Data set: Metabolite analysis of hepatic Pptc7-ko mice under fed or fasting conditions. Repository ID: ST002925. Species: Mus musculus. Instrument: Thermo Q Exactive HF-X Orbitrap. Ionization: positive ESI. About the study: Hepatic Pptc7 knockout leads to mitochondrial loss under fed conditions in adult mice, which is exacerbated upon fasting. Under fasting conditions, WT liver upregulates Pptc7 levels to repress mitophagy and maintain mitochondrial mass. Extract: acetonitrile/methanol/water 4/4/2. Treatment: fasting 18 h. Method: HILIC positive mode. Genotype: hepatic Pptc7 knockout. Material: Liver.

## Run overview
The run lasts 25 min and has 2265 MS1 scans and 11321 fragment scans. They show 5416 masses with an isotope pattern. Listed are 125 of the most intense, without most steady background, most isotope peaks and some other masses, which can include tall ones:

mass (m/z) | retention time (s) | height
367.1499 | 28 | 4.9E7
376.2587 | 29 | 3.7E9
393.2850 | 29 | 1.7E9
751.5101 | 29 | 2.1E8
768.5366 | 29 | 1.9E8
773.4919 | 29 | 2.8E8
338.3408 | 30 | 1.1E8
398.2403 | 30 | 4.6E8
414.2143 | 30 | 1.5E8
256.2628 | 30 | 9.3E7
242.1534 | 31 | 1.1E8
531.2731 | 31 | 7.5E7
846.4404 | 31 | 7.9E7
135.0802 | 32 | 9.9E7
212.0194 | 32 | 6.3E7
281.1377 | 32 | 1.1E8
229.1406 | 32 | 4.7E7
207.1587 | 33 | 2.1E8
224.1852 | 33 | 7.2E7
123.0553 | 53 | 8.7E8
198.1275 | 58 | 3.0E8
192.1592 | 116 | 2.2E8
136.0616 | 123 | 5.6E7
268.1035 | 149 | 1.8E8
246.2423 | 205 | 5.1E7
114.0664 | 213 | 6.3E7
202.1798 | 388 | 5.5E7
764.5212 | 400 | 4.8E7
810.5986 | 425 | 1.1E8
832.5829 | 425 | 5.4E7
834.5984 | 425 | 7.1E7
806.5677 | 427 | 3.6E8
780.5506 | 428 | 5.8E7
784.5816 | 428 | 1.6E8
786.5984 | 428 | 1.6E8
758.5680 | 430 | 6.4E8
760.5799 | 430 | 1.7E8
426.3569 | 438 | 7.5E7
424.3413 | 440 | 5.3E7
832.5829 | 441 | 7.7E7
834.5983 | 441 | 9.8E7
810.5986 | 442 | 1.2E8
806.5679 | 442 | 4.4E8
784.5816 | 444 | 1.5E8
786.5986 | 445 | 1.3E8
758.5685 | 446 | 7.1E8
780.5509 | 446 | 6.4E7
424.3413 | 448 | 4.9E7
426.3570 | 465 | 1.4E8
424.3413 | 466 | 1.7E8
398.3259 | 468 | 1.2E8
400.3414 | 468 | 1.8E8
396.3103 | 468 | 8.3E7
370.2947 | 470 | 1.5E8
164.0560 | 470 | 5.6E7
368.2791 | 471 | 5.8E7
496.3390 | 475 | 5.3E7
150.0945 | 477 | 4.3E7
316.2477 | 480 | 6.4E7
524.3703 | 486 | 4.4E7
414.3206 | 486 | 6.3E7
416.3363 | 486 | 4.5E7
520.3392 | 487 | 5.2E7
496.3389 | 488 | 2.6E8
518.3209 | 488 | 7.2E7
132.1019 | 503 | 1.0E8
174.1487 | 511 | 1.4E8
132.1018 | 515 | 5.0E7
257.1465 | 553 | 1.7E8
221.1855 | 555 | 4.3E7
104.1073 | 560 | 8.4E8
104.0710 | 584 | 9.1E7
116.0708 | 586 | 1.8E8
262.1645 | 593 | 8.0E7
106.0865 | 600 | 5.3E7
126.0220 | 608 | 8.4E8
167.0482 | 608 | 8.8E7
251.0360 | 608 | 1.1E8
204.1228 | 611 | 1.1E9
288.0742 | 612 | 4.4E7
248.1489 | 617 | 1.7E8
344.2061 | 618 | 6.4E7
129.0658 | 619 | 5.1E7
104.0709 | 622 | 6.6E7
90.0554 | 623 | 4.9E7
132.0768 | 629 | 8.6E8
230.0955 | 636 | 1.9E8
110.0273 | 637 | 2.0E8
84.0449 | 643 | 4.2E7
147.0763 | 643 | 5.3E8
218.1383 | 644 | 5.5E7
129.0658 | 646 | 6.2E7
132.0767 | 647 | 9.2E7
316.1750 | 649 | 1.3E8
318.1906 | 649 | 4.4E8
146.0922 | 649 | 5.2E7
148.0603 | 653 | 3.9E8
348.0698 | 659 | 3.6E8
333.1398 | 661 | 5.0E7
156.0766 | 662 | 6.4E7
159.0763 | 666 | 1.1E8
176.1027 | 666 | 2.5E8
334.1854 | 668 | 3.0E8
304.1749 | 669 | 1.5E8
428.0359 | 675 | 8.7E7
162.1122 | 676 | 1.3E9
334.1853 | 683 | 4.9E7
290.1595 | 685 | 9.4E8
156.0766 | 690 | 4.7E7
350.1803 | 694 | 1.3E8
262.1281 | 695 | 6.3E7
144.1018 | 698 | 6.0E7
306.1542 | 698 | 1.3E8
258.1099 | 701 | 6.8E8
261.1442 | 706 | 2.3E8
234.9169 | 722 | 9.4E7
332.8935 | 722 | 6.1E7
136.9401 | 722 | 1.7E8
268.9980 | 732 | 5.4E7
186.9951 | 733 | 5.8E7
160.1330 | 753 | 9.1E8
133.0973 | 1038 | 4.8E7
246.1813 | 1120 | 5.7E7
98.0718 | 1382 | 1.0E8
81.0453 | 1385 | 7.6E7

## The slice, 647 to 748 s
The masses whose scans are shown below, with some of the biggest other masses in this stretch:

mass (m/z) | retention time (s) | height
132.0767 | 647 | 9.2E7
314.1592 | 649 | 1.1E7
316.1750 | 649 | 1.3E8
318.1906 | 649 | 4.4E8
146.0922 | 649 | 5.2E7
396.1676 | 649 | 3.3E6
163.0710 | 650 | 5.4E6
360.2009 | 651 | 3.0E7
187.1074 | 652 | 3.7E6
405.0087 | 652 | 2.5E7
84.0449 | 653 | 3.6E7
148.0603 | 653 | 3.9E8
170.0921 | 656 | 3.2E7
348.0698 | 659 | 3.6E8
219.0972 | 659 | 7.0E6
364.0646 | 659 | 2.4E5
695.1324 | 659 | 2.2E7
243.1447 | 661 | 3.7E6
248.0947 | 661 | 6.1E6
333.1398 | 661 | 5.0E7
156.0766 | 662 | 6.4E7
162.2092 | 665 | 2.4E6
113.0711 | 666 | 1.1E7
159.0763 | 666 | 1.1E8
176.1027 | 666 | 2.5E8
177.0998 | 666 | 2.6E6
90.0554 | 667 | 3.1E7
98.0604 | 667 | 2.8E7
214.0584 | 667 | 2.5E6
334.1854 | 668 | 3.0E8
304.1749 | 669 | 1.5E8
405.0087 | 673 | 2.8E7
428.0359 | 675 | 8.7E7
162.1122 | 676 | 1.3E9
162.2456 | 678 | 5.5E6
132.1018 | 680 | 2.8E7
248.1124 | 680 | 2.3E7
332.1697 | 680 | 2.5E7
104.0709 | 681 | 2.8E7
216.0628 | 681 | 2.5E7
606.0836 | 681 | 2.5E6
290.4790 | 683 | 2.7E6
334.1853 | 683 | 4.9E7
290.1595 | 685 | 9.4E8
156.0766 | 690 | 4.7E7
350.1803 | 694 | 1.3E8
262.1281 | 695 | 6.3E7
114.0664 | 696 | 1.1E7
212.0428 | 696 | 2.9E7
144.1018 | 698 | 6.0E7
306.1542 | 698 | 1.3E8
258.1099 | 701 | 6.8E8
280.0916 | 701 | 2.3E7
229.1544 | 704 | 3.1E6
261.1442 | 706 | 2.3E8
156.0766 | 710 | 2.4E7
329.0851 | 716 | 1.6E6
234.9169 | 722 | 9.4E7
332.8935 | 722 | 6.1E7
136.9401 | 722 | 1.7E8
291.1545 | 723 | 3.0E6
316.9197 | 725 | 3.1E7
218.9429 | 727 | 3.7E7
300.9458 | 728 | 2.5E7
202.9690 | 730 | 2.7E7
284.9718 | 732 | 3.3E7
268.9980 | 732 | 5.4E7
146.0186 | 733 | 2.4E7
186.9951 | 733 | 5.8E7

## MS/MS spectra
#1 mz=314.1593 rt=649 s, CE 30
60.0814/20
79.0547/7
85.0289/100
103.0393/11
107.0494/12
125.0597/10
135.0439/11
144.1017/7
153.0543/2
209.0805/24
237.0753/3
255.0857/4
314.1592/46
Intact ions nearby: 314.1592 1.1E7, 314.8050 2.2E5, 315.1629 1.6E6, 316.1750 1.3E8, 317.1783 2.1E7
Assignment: The ion is C15H24NO6+. Estimated probability 1.00.
Assigned peaks: 314.1592: precursor; 255.0857: C12H15O6+ (loss of C3H9N); 209.0805: C11H13O4+ (loss of C4H11NO2); 144.1017: C7H14NO2+ (loss of C8H10O4); 135.0439: C8H7O2+ (loss of C7H17NO4); 125.0597: C7H9O2+ (loss of C8H15NO4); 107.0494: C7H7O+; 103.0393: C4H7O3+; 85.0289: C4H5O2+; 79.0547: C6H7+; 60.0814: C3H10N+

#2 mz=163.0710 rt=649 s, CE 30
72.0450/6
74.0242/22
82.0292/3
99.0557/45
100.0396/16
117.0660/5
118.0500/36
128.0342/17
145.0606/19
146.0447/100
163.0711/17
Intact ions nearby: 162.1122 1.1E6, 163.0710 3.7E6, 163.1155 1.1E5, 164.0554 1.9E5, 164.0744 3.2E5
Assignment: [M+H]+ of C5H10N2O4; best candidate, uncertain: 2-amino-4-carbamoyl-4-hydroxybutanoic acid, NC(=O)C(O)CC(N)C(=O)O. Estimated probability 0.54.
Structure candidates for C5H10N2O4 [M+H]+, most likely first: 2-amino-4-carbamoyl-4-hydroxybutanoic acid, NC(=O)C(O)CC(N)C(=O)O 54%; other 46%
Assigned peaks: 163.0711: precursor; 146.0447: C5H8NO4+ (loss of NH3); 145.0606: C5H9N2O3+ (loss of H2O); 128.0342: C5H6NO3+ (loss of H2O + NH3); 118.0500: C4H8NO3+ (loss of CH3NO); 117.0660: C4H9N2O2+ (loss of CH2O2); 100.0396: C4H6NO2+ (loss of CH5NO2); 99.0557: C4H7N2O+ (loss of CH2O2 + H2O); 74.0242: C2H4NO2+ (loss of C3H7NO2); 72.0450: C3H6NO+ (loss of C2H5NO3)

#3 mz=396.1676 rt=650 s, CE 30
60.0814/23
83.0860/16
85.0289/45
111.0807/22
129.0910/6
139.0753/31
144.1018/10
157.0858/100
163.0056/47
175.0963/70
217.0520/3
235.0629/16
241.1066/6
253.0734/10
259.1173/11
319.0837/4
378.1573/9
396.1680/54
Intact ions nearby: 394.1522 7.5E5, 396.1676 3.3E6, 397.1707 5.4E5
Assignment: Small ions: 157.0858 C8H13O3+, 144.1018 C7H14NO2+, 129.0910 C7H13O2+, 111.0807 C7H11O+, 85.0289 C4H5O2+, 83.0860 C6H11+. Formula candidates: C18H27N3O5P+, score 0.18. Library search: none.

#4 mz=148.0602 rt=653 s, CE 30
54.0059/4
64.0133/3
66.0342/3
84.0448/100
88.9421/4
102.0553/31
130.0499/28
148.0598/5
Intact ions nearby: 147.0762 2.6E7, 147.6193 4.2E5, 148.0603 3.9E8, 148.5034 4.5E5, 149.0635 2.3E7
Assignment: The ion is C5H10NO4+. Estimated probability 1.00. Class: Carboxylic acids and derivatives.
Assigned peaks: 148.0598: precursor; 130.0499: C5H8NO3+ (loss of H2O); 102.0553: C4H8NO2+ (loss of CH2O2); 84.0448: C4H6NO+ (loss of CH2O2 + H2O)

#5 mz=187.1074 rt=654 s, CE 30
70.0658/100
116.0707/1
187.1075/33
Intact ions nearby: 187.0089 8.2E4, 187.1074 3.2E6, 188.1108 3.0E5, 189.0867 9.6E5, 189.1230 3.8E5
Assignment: The ion is C8H15N2O3+. Estimated probability 1.00. Class: Carboxylic acids and derivatives. Possibly formed in the source.
Assigned peaks: 187.1075: precursor; 70.0658: C4H8N+ (loss of C4H7NO3)

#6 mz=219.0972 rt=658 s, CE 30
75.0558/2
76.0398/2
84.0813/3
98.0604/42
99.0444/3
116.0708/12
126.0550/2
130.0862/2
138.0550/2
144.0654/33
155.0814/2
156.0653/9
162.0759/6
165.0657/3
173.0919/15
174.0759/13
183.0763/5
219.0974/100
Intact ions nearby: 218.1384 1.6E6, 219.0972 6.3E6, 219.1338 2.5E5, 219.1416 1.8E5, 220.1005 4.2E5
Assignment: Ion C8H15N2O5+, likely [M+H]+ of C8H14N2O5; structure open. Estimated probability 0.99. Class: Carboxylic acids and derivatives.
Structure candidates for C8H14N2O5 [M+H]+, most likely first: 2-[(2-aminoacetyl)amino]hexanedioic acid, NCC(=O)NC(CCCC(=O)O)C(=O)O (in silico) 16%; other 84%
Assigned peaks: 219.0974: precursor; 183.0763: C8H11N2O3+ (loss of 2 H2O); 174.0759: C7H12NO4+ (loss of CH3NO); 173.0919: C7H13N2O3+ (loss of CH2O2); 165.0657: C8H9N2O2+ (loss of 3 H2O); 162.0759: C6H12NO4+ (loss of C2H3NO); 156.0653: C7H10NO3+ (loss of CH5NO2); 155.0814: C7H11N2O2+ (loss of CH2O2 + H2O); 144.0654: C6H10NO3+ (loss of C2H5NO2); 138.0550: C7H8NO2+; 130.0862: C6H12NO2+ (loss of C2H3NO3); 126.0550: C6H8NO2+ (loss of C2H7NO3); 116.0708: C5H10NO2+ (loss of C3H5NO3); 99.0444: C5H7O2+ (loss of C3H8N2O3); 98.0604: C5H8NO+ (loss of C3H7NO4); 84.0813: C5H10N+ (loss of C3H5NO5); 76.0398: C2H6NO2+ (loss of C6H9NO3)

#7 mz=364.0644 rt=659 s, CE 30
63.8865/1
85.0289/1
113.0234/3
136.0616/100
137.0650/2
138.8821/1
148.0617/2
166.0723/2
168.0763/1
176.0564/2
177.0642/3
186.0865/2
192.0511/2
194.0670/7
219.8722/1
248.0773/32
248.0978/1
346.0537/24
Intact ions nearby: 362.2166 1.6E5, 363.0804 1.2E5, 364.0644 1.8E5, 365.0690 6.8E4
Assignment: Losses from the precursor: H2O to 346.0537. Small ions: 136.0616 C5H6N5+. No formula scored well. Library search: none.

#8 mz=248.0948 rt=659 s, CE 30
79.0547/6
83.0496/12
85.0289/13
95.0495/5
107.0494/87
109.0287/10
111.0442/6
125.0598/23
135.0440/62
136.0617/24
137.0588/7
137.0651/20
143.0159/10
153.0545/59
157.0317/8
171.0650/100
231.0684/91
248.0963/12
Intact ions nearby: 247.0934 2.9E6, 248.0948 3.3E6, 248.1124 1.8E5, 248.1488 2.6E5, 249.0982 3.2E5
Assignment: The ion is C10H18NO4S+. Estimated probability 0.99.
Assigned peaks: 248.0963: precursor; 231.0684: C10H15O4S+ (loss of NH3); 171.0650: C8H11O4+ (loss of C2H7NS); 157.0317: C7H9O2S+ (loss of C3H9NO2); 153.0545: C8H9O3+; 143.0159: C6H7O2S+ (loss of C4H11NO2); 135.0440: C8H7O2+; 125.0598: C7H9O2+ (loss of C3H9NO2S); 111.0442: C6H7O2+ (loss of C4H11NO2S); 109.0287: C6H5O2+; 107.0494: C7H7O+; 95.0495: C6H7O+ (loss of C4H11NO3S); 85.0289: C4H5O2+ (loss of C6H13NO2S); 83.0496: C5H7O+ (loss of C5H11NO3S); 79.0547: C6H7+ (loss of C4H11NO4S)

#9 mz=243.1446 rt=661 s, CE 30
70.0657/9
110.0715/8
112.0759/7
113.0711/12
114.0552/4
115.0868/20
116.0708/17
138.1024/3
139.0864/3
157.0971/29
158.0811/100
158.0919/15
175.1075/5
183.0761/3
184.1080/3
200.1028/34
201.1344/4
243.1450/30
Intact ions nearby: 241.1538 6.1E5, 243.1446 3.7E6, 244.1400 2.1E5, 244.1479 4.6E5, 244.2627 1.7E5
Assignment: Ion C10H19N4O3+, likely [M+H]+ of C10H18N4O3; structure open. Estimated probability 0.76. Class: Carboxylic acids and derivatives.
Assigned peaks: 243.1450: precursor; 201.1344: C8H17N4O2+ (loss of C2H2O); 200.1028: C8H14N3O3+ (loss of C2H5N); 175.1075: C7H15N2O3+ (loss of C3H4N2); 158.0919: C6H12N3O2+ (loss of C4H7NO); 158.0811: C7H12NO3+ (loss of C3H7N3); 157.0971: C7H13N2O2+ (loss of C3H6N2O); 116.0708: C5H10NO2+ (loss of C5H9N3O); 115.0868: C5H11N2O+ (loss of C5H8N2O2); 114.0552: C5H8NO2+ (loss of C5H11N3O); 113.0711: C5H9N2O+ (loss of C5H10N2O2); 112.0759: C6H10NO+ (loss of C4H9N3O2); 110.0715: C5H8N3+ (loss of C5H11NO3); 70.0657: C4H8N+ (loss of C6H11N3O3)

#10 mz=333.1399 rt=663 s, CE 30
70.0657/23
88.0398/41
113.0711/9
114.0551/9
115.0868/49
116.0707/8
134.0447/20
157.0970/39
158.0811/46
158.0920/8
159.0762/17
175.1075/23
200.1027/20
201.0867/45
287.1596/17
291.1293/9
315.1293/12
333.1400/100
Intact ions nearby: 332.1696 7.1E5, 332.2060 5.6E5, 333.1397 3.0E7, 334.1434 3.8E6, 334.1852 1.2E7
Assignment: Ion C12H21N4O7+, likely [M+H]+ of C12H20N4O7; structure open. Estimated probability 0.97. Class: Carboxylic acids and derivatives.
Structure candidates for C12H20N4O7 [M+H]+, most likely first: CC(=O)NC(CCCNC(=N)NC(CC(=O)O)C(=O)O)C(=O)O (in silico) 22%; other 78%
Assigned peaks: 333.1400: precursor; 315.1293: C12H19N4O6+ (loss of H2O); 291.1293: C10H19N4O6+ (loss of C2H2O); 201.0867: C8H13N2O4+ (loss of C4H8N2O3); 200.1027: C8H14N3O3+ (loss of C4H7NO4); 175.1075: C7H15N2O3+ (loss of C5H6N2O4); 159.0762: C6H11N2O3+ (loss of C6H10N2O4); 158.0920: C6H12N3O2+ (loss of C6H9NO5); 158.0811: C7H12NO3+ (loss of C5H9N3O4); 157.0970: C7H13N2O2+ (loss of C5H8N2O5); 134.0447: C4H8NO4+ (loss of C8H13N3O3); 116.0707: C5H10NO2+; 115.0868: C5H11N2O+; 114.0551: C5H8NO2+; 113.0711: C5H9N2O+; 88.0398: C3H6NO2+; 70.0657: C4H8N+

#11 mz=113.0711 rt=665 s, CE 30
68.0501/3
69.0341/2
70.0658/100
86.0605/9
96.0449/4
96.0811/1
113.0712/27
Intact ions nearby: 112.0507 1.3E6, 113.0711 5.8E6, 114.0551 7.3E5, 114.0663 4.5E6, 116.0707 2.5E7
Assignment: The ion is C5H9N2O+. Possibly formed in the source. Estimated probability 1.00.
Assigned peaks: 113.0712: precursor; 96.0449: C5H6NO+ (loss of NH3); 86.0605: C4H8NO+ (loss of HCN); 70.0658: C4H8N+ (loss of HNCO)

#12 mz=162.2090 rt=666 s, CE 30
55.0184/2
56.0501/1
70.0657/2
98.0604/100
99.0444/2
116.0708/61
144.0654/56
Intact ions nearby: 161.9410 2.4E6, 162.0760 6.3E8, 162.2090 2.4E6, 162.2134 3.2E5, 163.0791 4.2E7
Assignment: No formula scored well. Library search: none. The spectrum may be mixed.

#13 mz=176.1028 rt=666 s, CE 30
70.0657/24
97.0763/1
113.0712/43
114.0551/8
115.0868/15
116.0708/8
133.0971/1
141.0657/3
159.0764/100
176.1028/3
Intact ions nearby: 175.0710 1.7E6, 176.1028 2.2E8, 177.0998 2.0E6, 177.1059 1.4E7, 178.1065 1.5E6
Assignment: Level 2: Citrulline | C6H13N3O3 | [M+H]+ | NC(=O)NCCCC(N)C(=O)O.
Assigned peaks: 176.1028: precursor; 159.0764: C6H11N2O3+ (loss of NH3); 141.0657: C6H9N2O2+ (loss of H2O + NH3); 133.0971: C5H13N2O2+ (loss of HNCO); 116.0708: C5H10NO2+ (loss of CH4N2O); 115.0868: C5H11N2O+ (loss of CH3NO2); 114.0551: C5H8NO2+ (loss of CH6N2O); 113.0712: C5H9N2O+ (loss of CH5NO2); 97.0763: C5H9N2+ (loss of CH5NO3); 70.0657: C4H8N+ (loss of C2H6N2O3)

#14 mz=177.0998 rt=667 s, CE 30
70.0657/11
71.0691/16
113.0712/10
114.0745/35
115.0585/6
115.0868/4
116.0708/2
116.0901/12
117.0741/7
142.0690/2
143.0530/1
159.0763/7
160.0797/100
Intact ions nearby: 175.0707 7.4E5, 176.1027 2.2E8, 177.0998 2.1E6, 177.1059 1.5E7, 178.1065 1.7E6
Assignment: Small ions: 113.0712 C5H9N2O+, 70.0657 C4H8N+. No formula scored well. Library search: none. The spectrum may be mixed.

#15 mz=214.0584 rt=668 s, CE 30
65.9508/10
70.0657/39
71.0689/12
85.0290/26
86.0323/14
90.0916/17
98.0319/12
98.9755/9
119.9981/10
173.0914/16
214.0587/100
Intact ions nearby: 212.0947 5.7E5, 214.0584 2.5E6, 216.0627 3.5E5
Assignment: Comes out with scan 13, and the two masses fit one molecule, C6H13N3O3, as [M+H]+ there and [M+K]+ here. Likely Citrulline, NC(=O)NCCCC(N)C(=O)O (C6H13N3O3, [M+K]+). Estimated probability 0.88. Class: Carboxylic acids and derivatives. This ion alone may not settle the call.
Assigned peaks: 214.0587: precursor; 90.0916: C4H12NO+ (loss of C2HKN2O2); 85.0290: C4H5O2+ (loss of C2H8KN3O); 70.0657: C4H8N+ (loss of C2H5KN2O3)

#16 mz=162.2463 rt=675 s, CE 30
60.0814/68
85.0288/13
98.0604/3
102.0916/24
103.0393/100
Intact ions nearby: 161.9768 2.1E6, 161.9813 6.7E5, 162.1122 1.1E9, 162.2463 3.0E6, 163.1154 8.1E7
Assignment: No formula scored well. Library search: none. The spectrum may be mixed.

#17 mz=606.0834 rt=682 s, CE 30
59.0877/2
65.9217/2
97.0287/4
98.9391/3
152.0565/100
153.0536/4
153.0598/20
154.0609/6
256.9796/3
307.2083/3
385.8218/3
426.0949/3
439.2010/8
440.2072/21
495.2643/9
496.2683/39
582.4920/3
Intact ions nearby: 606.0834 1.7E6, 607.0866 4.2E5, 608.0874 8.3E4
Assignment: [M+H]+ of C16H25N5O16P2; probably Guanosine diphosphate mannose, Nc1nc2c(ncn2C2OC(COP(=O)(O)OP(=O)(O)OC3OC(CO)C(O)C(O)C3O)C(O)C2O)c(=O)[nH]1 or a near isomer. Estimated probability 0.81. Class: Purine nucleotides.
Structure candidates for C16H25N5O16P2 [M+H]+, most likely first: Guanosine diphosphate mannose, Nc1nc2c(ncn2C2OC(COP(=O)(O)OP(=O)(O)OC3OC(CO)C(O)C(O)C3O)C(O)C2O)c(=O)[nH]1 26%; Nc1nc2c(ncn2C2OC(COP(=O)(OC(CO)C(O)C(O)C(O)C=O)OP(=O)(O)O)C(O)C2O)c(=O)[nH]1 6%; Nc1nc2c(ncn2C2OC(COP(=O)(O)OP(=O)(O)OCC3OC(O)C(O)C(O)C3O)C(O)C2O)c(=O)[nH]1 5%; other 63%
Assigned peaks: 152.0565: C5H6N5O+; 97.0287: C5H5O2+

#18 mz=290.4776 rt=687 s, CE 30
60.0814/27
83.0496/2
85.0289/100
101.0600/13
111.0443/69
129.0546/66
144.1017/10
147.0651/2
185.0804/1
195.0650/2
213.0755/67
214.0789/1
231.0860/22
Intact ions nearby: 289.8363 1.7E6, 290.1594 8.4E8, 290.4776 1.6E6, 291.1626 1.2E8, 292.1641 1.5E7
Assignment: Small ions: 85.0289 C4H5O2+. No formula scored well. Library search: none. The spectrum may be mixed.

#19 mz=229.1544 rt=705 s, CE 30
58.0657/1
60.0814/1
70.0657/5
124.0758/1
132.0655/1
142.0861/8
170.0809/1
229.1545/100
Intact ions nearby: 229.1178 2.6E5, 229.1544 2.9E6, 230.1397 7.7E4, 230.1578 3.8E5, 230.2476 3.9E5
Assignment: [M]+ of C11H21N2O3; best candidate, uncertain: Tmap, CC(C(=O)N1CCCC1C(=O)[O-])[N+](C)(C)C. Estimated probability 0.70. Class: Carboxylic acids and derivatives.
Structure candidates for C11H20N2O3 [M]+, most likely first: Tmap, CC(C(=O)N1CCCC1C(=O)[O-])[N+](C)(C)C 70%; other 30%
Assigned peaks: 229.1545: precursor; 170.0809: C8H12NO3+ (loss of C3H9N); 142.0861: C7H12NO2+ (loss of C4H9NO); 132.0655: C5H10NO3+ (loss of C6H11N); 124.0758: C7H10NO+ (loss of C4H11NO2); 70.0657: C4H8N+ (loss of C7H13NO3); 60.0814: C3H10N+ (loss of C8H11NO3); 58.0657: C3H8N+ (loss of C8H13NO3)

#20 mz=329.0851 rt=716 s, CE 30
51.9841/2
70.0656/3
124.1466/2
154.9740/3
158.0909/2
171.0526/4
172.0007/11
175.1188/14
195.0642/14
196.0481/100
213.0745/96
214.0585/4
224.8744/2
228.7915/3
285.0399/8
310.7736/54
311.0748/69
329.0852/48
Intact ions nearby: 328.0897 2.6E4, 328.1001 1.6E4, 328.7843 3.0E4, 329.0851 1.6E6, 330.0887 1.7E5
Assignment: Likely Argininosuccinic acid, N=C(NCCCC(N)C(=O)O)NC(CC(=O)O)C(=O)O (C10H18N4O6, [M+K]+). Estimated probability 0.80. Class: Carboxylic acids and derivatives. This ion alone may not settle the call.
Assigned peaks: 329.0852: precursor; 311.0748: C10H16KN4O5+ (loss of H2O); 214.0585: C6H13KN3O3+ (loss of C4H5NO3); 213.0745: C6H14KN4O2+ (loss of C4H4O4); 196.0481: C6H11KN3O2+ (loss of C4H7NO4); 195.0642: C6H12KN4O+ (loss of C4H6O5); 175.1188: C6H15N4O2+ (loss of C4H3KO4); 172.0007: C4H7KNO4+ (loss of C6H11N3O2); 171.0526: C5H12KN2O2+ (loss of C5H6N2O4)

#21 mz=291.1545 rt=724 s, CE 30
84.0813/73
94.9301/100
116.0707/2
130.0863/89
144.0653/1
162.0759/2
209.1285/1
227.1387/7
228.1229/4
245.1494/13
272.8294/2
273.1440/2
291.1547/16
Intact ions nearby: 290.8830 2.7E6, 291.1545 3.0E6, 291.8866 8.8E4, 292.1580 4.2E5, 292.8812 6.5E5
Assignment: Best ion formula, uncertain: C12H23N2O6+. Estimated probability 0.71. Class: Carboxylic acids and derivatives.
Assigned peaks: 291.1547: precursor; 245.1494: C11H21N2O4+ (loss of CH2O2); 227.1387: C11H19N2O3+ (loss of CH2O2 + H2O); 130.0863: C6H12NO2+ (loss of C6H11NO4); 84.0813: C5H10N+

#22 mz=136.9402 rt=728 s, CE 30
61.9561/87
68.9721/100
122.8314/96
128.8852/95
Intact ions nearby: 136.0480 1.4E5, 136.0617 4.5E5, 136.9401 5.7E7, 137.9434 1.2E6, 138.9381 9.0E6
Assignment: Likely inorganic or metal-containing ion. Estimated probability 0.65.

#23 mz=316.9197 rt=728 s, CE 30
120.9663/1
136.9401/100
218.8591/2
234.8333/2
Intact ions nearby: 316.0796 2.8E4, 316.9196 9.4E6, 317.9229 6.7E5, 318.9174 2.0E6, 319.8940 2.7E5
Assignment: Likely inorganic or metal-containing ion. Estimated probability 0.80.

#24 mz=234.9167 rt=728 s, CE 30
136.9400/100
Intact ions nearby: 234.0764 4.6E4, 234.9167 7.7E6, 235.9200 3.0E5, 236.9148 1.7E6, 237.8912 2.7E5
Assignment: Reads as salt cluster ion (C2H6O6PK2+). A better scan would help confirm this. Estimated probability 0.95.

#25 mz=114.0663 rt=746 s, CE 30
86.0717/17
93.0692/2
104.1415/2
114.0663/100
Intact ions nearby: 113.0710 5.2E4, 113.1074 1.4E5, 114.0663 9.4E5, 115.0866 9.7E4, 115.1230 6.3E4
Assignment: Ion C4H8N3O+, likely [M+H]+ of C4H7N3O; structure open. Estimated probability 0.72.
Structure candidates for C4H7N3O [M+H]+, most likely first: Creatinine, CN1CC(=O)NC1=N 27%; other 73%
Assigned peaks: 114.0663: precursor; 86.0717: C3H8N3+ (loss of CO)

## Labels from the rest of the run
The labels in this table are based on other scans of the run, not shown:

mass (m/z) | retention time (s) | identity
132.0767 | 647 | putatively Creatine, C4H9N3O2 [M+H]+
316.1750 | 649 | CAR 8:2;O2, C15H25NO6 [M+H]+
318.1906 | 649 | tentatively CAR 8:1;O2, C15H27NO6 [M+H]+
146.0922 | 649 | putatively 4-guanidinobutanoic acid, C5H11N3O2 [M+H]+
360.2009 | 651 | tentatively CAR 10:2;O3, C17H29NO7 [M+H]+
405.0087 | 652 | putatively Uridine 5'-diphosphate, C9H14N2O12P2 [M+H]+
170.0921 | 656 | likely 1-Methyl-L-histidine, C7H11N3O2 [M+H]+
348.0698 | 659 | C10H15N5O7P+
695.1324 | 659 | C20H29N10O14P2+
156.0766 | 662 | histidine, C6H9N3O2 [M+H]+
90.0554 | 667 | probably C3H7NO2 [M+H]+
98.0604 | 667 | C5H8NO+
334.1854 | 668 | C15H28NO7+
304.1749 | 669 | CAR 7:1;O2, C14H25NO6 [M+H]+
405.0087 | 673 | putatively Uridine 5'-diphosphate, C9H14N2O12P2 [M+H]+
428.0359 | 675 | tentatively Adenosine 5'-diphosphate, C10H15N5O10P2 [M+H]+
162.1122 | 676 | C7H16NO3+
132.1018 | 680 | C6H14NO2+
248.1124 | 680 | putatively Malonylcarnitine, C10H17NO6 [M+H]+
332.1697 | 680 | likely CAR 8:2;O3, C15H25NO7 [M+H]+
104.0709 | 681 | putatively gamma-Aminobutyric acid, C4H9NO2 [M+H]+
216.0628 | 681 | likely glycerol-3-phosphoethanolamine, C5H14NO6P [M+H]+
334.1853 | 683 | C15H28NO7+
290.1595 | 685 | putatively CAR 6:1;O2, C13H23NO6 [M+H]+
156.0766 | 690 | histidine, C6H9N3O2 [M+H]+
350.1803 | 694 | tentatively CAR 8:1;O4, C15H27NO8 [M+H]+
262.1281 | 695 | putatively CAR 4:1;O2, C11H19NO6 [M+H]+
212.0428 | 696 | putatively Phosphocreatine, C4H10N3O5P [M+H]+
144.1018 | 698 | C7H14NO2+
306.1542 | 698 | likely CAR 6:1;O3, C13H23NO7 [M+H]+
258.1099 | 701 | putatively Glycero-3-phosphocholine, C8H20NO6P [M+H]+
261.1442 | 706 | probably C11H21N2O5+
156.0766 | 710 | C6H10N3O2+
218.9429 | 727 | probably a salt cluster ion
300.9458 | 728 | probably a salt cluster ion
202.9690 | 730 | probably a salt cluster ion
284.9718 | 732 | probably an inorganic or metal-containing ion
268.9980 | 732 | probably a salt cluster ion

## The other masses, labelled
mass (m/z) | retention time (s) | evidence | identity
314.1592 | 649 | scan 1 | C15H24NO6+
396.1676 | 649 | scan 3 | unknown
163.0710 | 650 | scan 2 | tentatively 2-amino-4-carbamoyl-4-hydroxybutanoic acid, C5H10N2O4 [M+H]+
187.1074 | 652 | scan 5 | C8H15N2O3+
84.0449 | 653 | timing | probably an in-source fragment of the molecule that gives 148.0603 (C5H10NO4+)
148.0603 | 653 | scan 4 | C5H10NO4+
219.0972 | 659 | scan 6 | probably C8H14N2O5 [M+H]+
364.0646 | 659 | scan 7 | unknown
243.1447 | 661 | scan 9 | probably C10H18N4O3 [M+H]+
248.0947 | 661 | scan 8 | C10H18NO4S+
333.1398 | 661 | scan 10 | probably C12H20N4O7 [M+H]+
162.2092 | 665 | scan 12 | unknown
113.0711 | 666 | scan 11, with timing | C5H9N2O+, probably an in-source fragment of the molecule that gives 176.1027 (putatively Citrulline)
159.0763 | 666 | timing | probably [M+H-NH3]+ of the molecule that gives 176.1027 (putatively Citrulline)
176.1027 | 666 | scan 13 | putatively Citrulline, C6H13N3O3 [M+H]+
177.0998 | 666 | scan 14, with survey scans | probably an isotope peak of 176.1027
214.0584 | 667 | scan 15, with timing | probably [M+K]+ of the molecule that gives 176.1027 (putatively Citrulline)
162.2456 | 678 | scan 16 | unknown
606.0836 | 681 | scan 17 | likely Guanosine diphosphate mannose or an isomer, C16H25N5O16P2 [M+H]+
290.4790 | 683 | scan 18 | unknown
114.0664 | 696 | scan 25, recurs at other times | probably C4H7N3O [M+H]+ (perhaps background, or a peak's tail)
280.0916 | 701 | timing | probably [M+Na]+ of the molecule that gives 258.1099 (putatively Glycero-3-phosphocholine)
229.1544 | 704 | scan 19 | tentatively Tmap, C11H21N2O3 [M]+
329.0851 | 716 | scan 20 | likely Argininosuccinic acid, C10H18N4O6 [M+K]+
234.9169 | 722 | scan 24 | probably a salt cluster ion
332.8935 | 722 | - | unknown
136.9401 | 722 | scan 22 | probably an inorganic or metal-containing ion
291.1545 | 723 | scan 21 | tentatively C12H23N2O6+
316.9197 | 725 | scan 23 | probably an inorganic or metal-containing ion
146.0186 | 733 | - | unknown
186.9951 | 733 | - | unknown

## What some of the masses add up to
- At 666 s, 4 masses probably come from one molecule, putatively Citrulline (C6H13N3O3): 176.1027 [M+H]+, 214.0584 [M+K]+, 159.0763 [M+H-NH3]+ and 113.0711 fragment.
- At 701 s, 2 masses probably come from one molecule, putatively Glycero-3-phosphocholine (C8H20NO6P): 258.1099 [M+H]+ and 280.0916 [M+Na]+.